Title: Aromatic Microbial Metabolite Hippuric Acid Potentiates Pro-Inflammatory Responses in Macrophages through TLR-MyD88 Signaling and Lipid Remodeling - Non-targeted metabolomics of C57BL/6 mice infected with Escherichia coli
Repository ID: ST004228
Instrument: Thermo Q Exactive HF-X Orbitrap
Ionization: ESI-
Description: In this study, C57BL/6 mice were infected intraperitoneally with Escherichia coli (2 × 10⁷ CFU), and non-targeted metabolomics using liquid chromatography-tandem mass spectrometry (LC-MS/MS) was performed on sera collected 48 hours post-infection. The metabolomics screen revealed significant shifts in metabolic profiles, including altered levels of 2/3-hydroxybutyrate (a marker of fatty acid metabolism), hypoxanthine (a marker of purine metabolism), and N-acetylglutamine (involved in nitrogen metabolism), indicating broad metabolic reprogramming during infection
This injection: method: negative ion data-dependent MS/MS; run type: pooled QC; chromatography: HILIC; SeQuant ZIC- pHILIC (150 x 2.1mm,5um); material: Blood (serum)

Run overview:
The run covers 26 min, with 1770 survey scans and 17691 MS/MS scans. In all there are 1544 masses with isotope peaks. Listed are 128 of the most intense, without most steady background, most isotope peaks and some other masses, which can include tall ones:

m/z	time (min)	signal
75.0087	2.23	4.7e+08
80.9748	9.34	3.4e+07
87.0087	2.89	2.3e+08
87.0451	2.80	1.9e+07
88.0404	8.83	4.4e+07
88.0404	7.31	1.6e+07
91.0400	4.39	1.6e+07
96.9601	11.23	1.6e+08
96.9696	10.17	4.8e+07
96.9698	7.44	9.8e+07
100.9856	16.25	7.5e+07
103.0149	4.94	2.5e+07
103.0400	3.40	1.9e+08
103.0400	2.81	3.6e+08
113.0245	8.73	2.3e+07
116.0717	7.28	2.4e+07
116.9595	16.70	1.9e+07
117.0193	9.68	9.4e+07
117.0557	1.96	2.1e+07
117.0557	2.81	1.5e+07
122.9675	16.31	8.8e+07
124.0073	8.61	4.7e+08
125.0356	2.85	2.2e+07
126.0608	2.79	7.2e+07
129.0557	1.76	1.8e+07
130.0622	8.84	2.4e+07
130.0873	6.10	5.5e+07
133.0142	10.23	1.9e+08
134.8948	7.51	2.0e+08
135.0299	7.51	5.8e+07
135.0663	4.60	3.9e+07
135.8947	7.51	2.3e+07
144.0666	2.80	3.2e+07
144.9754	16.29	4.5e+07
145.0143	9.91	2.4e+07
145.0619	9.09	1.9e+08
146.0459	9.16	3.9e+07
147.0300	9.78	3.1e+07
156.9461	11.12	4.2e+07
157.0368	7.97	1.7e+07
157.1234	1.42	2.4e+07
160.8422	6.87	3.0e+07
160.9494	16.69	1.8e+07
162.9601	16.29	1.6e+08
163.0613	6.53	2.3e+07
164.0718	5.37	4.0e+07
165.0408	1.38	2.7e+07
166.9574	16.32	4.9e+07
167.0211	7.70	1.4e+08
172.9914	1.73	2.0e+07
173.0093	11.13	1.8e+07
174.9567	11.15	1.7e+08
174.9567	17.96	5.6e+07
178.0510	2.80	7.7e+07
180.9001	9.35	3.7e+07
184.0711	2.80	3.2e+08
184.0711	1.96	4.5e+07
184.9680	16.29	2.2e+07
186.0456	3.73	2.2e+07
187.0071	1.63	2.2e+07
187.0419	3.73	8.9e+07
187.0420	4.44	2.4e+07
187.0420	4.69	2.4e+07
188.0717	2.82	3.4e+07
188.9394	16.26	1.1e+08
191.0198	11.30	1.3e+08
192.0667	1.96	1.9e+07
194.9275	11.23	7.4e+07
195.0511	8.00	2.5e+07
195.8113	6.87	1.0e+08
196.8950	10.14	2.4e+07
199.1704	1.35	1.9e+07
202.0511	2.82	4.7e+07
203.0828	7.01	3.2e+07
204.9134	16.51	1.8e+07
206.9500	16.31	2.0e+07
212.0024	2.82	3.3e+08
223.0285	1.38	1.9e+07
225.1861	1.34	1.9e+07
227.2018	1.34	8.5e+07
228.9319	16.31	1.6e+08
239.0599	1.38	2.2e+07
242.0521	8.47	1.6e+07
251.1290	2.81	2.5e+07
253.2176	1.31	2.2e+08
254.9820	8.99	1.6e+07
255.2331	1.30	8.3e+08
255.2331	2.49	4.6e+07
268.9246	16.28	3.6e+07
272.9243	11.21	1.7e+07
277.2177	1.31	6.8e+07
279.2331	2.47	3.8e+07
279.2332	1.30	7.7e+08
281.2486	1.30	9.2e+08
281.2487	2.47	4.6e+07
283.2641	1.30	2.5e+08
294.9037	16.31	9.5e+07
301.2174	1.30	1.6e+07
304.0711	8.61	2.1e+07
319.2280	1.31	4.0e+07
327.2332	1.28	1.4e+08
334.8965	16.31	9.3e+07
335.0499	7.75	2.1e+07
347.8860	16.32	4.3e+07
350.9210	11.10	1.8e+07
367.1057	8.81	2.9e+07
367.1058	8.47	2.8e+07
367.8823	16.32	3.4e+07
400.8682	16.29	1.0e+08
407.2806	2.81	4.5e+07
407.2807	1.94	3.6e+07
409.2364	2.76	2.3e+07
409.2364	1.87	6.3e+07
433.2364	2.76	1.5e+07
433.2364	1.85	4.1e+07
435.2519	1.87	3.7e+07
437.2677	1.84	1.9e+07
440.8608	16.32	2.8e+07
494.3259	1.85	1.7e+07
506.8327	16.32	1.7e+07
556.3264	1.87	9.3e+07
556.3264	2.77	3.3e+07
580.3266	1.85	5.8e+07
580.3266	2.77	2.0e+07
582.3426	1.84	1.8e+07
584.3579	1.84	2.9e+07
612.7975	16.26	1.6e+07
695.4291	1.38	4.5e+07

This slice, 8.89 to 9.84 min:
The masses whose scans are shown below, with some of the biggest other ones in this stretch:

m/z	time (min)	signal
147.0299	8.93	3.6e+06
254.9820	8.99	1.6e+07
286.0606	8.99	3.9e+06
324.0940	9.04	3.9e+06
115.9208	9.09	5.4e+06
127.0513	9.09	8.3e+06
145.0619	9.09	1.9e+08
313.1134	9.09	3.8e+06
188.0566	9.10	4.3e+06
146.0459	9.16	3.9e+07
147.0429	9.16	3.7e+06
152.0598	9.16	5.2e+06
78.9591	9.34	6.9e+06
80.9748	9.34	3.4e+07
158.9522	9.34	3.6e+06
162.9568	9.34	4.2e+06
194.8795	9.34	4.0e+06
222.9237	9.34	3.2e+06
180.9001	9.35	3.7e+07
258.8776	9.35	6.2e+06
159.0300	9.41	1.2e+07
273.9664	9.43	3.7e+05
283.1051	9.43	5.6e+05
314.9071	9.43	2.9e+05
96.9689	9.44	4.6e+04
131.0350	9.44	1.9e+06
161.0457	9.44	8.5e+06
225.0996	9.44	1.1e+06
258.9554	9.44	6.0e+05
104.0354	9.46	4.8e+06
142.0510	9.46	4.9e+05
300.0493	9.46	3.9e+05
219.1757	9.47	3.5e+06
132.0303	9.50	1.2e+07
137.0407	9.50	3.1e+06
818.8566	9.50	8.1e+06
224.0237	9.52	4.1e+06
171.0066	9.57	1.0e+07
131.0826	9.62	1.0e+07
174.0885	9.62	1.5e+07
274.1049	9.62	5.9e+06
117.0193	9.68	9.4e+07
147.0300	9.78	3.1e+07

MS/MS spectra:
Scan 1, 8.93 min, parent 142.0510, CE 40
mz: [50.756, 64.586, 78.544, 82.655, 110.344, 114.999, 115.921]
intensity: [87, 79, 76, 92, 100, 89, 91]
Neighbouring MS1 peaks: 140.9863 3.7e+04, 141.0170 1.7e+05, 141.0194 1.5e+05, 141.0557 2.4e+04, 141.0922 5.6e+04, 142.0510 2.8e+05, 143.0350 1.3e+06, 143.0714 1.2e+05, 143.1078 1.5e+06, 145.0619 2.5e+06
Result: Ion formula probably C6H8NO3-. This ion alone may not settle the call. Some main peaks are unassigned, so the spectrum may be mixed.

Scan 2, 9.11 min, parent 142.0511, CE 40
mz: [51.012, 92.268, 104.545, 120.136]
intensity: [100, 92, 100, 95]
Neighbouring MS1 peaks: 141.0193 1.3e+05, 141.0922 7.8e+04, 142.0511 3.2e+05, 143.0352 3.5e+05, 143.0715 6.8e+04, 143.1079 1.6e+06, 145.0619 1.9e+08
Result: Ion formula probably C6H8NO3-. This ion alone may not settle the call.

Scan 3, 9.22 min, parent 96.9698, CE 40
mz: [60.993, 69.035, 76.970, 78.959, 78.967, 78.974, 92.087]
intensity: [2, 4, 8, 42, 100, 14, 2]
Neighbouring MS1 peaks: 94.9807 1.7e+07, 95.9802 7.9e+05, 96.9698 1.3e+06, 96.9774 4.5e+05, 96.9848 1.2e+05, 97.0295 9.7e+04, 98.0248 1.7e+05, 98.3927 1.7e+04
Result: Likely inorganic or metal-containing ion.

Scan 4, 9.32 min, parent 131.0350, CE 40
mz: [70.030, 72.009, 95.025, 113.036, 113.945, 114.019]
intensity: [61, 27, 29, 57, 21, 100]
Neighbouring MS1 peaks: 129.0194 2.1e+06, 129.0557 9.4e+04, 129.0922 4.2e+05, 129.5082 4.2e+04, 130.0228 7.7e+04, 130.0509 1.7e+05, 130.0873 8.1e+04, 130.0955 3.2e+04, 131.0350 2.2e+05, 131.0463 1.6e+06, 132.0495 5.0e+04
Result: Composition C5H7O4-; not identified further. Some main peaks are unassigned, so the spectrum may be mixed. The spectrum may be mixed.

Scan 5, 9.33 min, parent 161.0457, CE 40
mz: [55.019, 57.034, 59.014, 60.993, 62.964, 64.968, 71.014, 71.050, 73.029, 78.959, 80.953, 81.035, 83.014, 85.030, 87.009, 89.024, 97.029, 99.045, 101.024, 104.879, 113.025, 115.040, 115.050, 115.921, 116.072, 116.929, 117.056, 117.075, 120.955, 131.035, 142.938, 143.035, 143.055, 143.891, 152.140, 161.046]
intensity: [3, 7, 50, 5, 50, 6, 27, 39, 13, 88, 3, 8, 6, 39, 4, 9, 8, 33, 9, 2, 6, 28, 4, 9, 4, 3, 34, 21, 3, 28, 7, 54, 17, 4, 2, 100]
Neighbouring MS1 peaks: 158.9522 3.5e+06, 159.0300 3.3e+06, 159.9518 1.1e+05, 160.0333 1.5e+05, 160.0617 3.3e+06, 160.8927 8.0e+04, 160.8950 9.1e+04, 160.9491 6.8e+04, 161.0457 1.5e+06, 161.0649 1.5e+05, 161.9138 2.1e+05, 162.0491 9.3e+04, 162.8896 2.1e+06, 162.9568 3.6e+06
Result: Composition C6H9O5-; not identified further.
Assigned peaks: m/z 57.034 C3H5O-; m/z 59.014 C2H3O2-; m/z 60.993 CHO3-; m/z 71.014 C3H3O2- (loss of C3H6O3); m/z 71.050 C4H7O- (loss of C2H2O4); m/z 73.029 C3H5O2- (loss of C3H4O3); m/z 81.035 C5H5O- (loss of CH4O4); m/z 83.014 C4H3O2- (loss of C2H6O3); m/z 85.030 C4H5O2- (loss of C2H4O3); m/z 87.009 C3H3O3- (loss of C3H6O2); m/z 89.024 C3H5O3- (loss of C3H4O2); m/z 97.029 C5H5O2- (loss of CH2O2 + H2O); m/z 99.045 C5H7O2- (loss of CH2O3); m/z 101.024 C4H5O3- (loss of C2H4O2); m/z 113.025 C5H5O3- (loss of CH4O2); m/z 115.040 C5H7O3- (loss of CH2O2); m/z 117.056 C5H9O3- (loss of CO2); m/z 131.035 C5H7O4- (loss of CH2O); m/z 143.035 C6H7O4- (loss of H2O); m/z 161.046 C6H9O5- precursor

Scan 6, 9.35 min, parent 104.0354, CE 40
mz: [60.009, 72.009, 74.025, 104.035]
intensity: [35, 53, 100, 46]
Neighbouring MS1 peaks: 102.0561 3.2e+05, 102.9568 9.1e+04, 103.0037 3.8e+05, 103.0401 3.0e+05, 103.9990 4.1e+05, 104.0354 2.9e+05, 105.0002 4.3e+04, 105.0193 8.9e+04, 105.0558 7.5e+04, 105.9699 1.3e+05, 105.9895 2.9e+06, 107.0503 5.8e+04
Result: Composition C3H6NO3-; not identified further.
Assigned peaks: m/z 60.009 CH2NO2- (loss of C2H4O); m/z 72.009 C2H2NO2- (loss of CH4O); m/z 74.025 C2H4NO2- (loss of CH2O); m/z 104.035 C3H6NO3- precursor

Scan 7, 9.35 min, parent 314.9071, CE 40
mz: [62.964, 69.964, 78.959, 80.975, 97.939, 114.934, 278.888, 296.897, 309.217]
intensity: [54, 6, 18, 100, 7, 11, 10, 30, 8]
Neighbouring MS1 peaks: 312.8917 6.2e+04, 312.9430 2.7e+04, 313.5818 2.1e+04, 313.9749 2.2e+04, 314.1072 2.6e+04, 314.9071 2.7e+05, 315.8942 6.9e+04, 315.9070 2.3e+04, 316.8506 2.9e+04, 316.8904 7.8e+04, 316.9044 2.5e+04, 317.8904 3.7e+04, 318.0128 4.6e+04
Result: Likely inorganic or metal-containing ion.

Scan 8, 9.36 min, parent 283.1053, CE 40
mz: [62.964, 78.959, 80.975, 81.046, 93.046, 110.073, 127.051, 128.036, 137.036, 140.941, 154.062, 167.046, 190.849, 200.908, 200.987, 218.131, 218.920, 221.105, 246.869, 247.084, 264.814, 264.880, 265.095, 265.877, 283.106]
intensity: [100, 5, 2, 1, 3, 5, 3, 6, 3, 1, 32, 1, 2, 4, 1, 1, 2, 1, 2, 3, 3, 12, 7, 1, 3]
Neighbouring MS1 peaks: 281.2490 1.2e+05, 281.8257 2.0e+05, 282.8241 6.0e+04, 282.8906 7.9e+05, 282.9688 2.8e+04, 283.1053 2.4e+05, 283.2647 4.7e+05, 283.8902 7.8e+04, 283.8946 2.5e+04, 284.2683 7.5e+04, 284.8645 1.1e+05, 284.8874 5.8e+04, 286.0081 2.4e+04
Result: Precursor loses C5H7NO3 to 154.062. Formula: undetermined. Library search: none. The spectrum may be mixed.

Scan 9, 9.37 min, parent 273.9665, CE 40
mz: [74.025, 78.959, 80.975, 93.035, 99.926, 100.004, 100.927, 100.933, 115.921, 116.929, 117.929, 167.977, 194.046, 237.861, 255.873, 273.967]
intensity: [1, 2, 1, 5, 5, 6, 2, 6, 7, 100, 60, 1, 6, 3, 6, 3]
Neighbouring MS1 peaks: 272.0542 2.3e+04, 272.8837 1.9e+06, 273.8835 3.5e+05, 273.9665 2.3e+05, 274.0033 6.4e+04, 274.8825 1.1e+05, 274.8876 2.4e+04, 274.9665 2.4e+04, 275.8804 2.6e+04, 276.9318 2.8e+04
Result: Likely inorganic or metal-containing ion. The spectrum may be mixed.

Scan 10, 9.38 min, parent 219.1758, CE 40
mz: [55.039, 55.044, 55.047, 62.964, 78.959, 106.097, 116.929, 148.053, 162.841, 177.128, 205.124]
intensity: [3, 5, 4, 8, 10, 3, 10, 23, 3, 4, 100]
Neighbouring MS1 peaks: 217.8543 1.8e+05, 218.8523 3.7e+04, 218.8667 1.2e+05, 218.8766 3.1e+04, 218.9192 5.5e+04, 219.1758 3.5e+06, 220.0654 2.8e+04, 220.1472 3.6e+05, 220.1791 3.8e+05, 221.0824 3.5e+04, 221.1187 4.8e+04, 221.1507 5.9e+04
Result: Ion formula probably C15H23O-. Some main peaks are unassigned, so the spectrum may be mixed.

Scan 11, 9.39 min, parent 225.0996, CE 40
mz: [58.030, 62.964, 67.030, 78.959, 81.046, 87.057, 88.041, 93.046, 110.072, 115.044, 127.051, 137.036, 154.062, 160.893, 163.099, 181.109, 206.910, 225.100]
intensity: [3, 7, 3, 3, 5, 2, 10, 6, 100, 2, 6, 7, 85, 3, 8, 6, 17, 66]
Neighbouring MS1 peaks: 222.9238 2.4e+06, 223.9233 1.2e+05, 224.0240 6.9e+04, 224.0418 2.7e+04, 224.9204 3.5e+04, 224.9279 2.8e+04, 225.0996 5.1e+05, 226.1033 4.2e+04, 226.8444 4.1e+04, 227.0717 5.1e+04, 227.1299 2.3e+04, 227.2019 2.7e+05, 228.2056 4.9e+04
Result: Ion C9H13N4O3-, likely [M-H]- of C9H14N4O3; structure open. Class: Carboxylic acids and derivatives.
Assigned peaks: m/z 81.046 C4H5N2-; m/z 88.041 C3H6NO2-; m/z 93.046 C5H5N2-; m/z 110.072 C5H8N3-; m/z 127.051 C5H7N2O2- (loss of C4H6N2O); m/z 137.036 C6H5N2O2- (loss of C3H8N2O); m/z 154.062 C6H8N3O2- (loss of C3H5NO); m/z 163.099 C8H11N4- (loss of CH2O3); m/z 181.109 C8H13N4O- (loss of CO2); m/z 225.100 C9H13N4O3- precursor
Ranked candidates for C9H14N4O3 [M-H]-: 0.42 Alanylhistidine, CC(N)C(=O)NC(Cc1cnc[nH]1)C(=O)O; 0.34 Carnosine, NCCC(=O)NC(Cc1cnc[nH]1)C(=O)O; 0.24 none of these

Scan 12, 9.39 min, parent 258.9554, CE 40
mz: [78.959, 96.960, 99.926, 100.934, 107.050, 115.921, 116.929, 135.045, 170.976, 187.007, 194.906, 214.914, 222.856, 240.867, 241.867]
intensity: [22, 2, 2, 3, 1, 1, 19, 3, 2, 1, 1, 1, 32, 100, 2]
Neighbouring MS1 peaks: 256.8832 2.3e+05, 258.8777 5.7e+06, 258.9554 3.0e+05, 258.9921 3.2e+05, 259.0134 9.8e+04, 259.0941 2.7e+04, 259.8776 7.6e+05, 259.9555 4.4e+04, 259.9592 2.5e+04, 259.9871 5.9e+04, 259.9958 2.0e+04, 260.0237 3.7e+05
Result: Likely inorganic or metal-containing ion. The spectrum may be mixed.

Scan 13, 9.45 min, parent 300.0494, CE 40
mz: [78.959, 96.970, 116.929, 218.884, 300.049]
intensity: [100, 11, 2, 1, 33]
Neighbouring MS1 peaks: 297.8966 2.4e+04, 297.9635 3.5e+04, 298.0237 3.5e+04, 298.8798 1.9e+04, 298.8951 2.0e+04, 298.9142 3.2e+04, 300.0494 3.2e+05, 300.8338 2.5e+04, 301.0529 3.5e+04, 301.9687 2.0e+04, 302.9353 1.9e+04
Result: Ion C8H15NO9P-, likely [M-H]- of C8H16NO9P; structure open. Class: Organooxygen compounds.
Assigned peaks: m/z 78.959 O3P-; m/z 96.970 H2O4P-; m/z 300.049 C8H15NO9P- precursor
Ranked candidates for C8H16NO9P [M-H]-: 0.28 N-Acetyl-glucosamine 1-phosphate, CC(=O)NC1C(OP(=O)(O)O)OC(CO)C(O)C1O; 0.05 N-Acetyl-D-Glucosamine 6-Phosphate, CC(=O)NC1C(O)OC(COP(=O)(O)O)C(O)C1O; 0.67 none of these

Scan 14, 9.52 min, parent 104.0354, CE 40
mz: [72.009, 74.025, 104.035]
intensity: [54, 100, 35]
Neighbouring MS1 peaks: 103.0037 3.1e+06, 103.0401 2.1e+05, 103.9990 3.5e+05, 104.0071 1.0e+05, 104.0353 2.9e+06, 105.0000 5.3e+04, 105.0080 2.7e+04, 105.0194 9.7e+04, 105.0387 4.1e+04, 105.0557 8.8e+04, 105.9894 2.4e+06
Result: Composition C3H6NO3-; not identified further. Class: Carboxylic acids and derivatives.
Assigned peaks: m/z 72.009 C2H2NO2- (loss of CH4O); m/z 74.025 C2H4NO2- (loss of CH2O); m/z 104.035 C3H6NO3- precursor

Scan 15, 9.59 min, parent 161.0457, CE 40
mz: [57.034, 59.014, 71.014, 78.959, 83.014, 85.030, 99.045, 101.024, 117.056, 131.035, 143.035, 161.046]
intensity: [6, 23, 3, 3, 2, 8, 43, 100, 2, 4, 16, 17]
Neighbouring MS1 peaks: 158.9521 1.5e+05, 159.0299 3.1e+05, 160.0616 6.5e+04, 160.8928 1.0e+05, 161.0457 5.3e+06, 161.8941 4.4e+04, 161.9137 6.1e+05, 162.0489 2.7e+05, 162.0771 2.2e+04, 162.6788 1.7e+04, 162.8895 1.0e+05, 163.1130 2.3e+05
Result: Composition C6H9O5-; not identified further.
Assigned peaks: m/z 57.034 C3H5O-; m/z 59.014 C2H3O2-; m/z 85.030 C4H5O2- (loss of C2H4O3); m/z 99.045 C5H7O2- (loss of CH2O3); m/z 101.024 C4H5O3- (loss of C2H4O2); m/z 143.035 C6H7O4- (loss of H2O); m/z 161.046 C6H9O5- precursor

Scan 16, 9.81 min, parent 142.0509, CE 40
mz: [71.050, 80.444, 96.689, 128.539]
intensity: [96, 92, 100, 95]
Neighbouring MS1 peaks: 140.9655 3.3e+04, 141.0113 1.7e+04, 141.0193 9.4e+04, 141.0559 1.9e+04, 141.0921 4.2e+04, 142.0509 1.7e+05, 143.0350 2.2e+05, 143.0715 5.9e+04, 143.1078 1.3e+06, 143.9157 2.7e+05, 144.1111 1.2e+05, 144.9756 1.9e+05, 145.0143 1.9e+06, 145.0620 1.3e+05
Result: Composition C6H8NO3-; not identified further. This ion alone may not settle the call. Some main peaks are unassigned, so the spectrum may be mixed.

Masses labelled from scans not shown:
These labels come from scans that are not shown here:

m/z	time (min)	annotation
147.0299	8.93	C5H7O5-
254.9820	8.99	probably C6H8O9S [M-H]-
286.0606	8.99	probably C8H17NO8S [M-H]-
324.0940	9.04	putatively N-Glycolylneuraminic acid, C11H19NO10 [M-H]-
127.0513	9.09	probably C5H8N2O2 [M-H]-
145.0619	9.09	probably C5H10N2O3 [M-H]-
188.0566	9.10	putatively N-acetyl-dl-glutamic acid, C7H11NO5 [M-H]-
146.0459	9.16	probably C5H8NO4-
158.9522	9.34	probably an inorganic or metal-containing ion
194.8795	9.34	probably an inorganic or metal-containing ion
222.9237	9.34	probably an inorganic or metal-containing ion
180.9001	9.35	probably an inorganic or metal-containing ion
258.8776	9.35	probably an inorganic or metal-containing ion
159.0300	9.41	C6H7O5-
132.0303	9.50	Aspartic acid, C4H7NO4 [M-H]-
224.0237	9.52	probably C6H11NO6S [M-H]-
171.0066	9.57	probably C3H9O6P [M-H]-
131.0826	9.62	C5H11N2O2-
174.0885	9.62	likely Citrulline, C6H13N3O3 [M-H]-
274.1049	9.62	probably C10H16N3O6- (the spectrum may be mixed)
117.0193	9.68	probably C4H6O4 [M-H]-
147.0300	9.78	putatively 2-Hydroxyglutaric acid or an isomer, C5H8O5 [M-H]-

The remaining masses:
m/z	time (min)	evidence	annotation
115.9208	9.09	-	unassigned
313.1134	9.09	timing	probably [2M+Na-2H]- of the molecule that gives 145.0619 (C5H10N2O3)
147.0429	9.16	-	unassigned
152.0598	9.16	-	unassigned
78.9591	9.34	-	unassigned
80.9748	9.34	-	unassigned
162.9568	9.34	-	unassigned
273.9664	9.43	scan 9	probably an inorganic or metal-containing ion
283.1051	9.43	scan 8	unassigned
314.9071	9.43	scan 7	probably an inorganic or metal-containing ion
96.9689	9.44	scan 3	probably an inorganic or metal-containing ion
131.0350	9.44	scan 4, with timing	C5H7O4-, probably an in-source fragment of the molecule that gives 161.0457 (C6H9O5-)
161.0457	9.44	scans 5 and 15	C6H9O5-
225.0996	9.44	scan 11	probably C9H14N4O3 [M-H]-
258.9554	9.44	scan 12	probably an inorganic or metal-containing ion
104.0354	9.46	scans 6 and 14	C3H6NO3-
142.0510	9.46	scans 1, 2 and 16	tentatively C6H8NO3- (the spectrum may be mixed)
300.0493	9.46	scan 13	probably C8H16NO9P [M-H]-
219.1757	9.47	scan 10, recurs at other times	tentatively C15H23O- (the spectrum may be mixed) (perhaps background, or a peak's tail)
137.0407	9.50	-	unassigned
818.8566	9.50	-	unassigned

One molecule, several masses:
- At 9.09 min, 2 masses probably come from one molecule, C5H10N2O3: 145.0619 [M-H]- and 313.1134 [2M+Na-2H]-.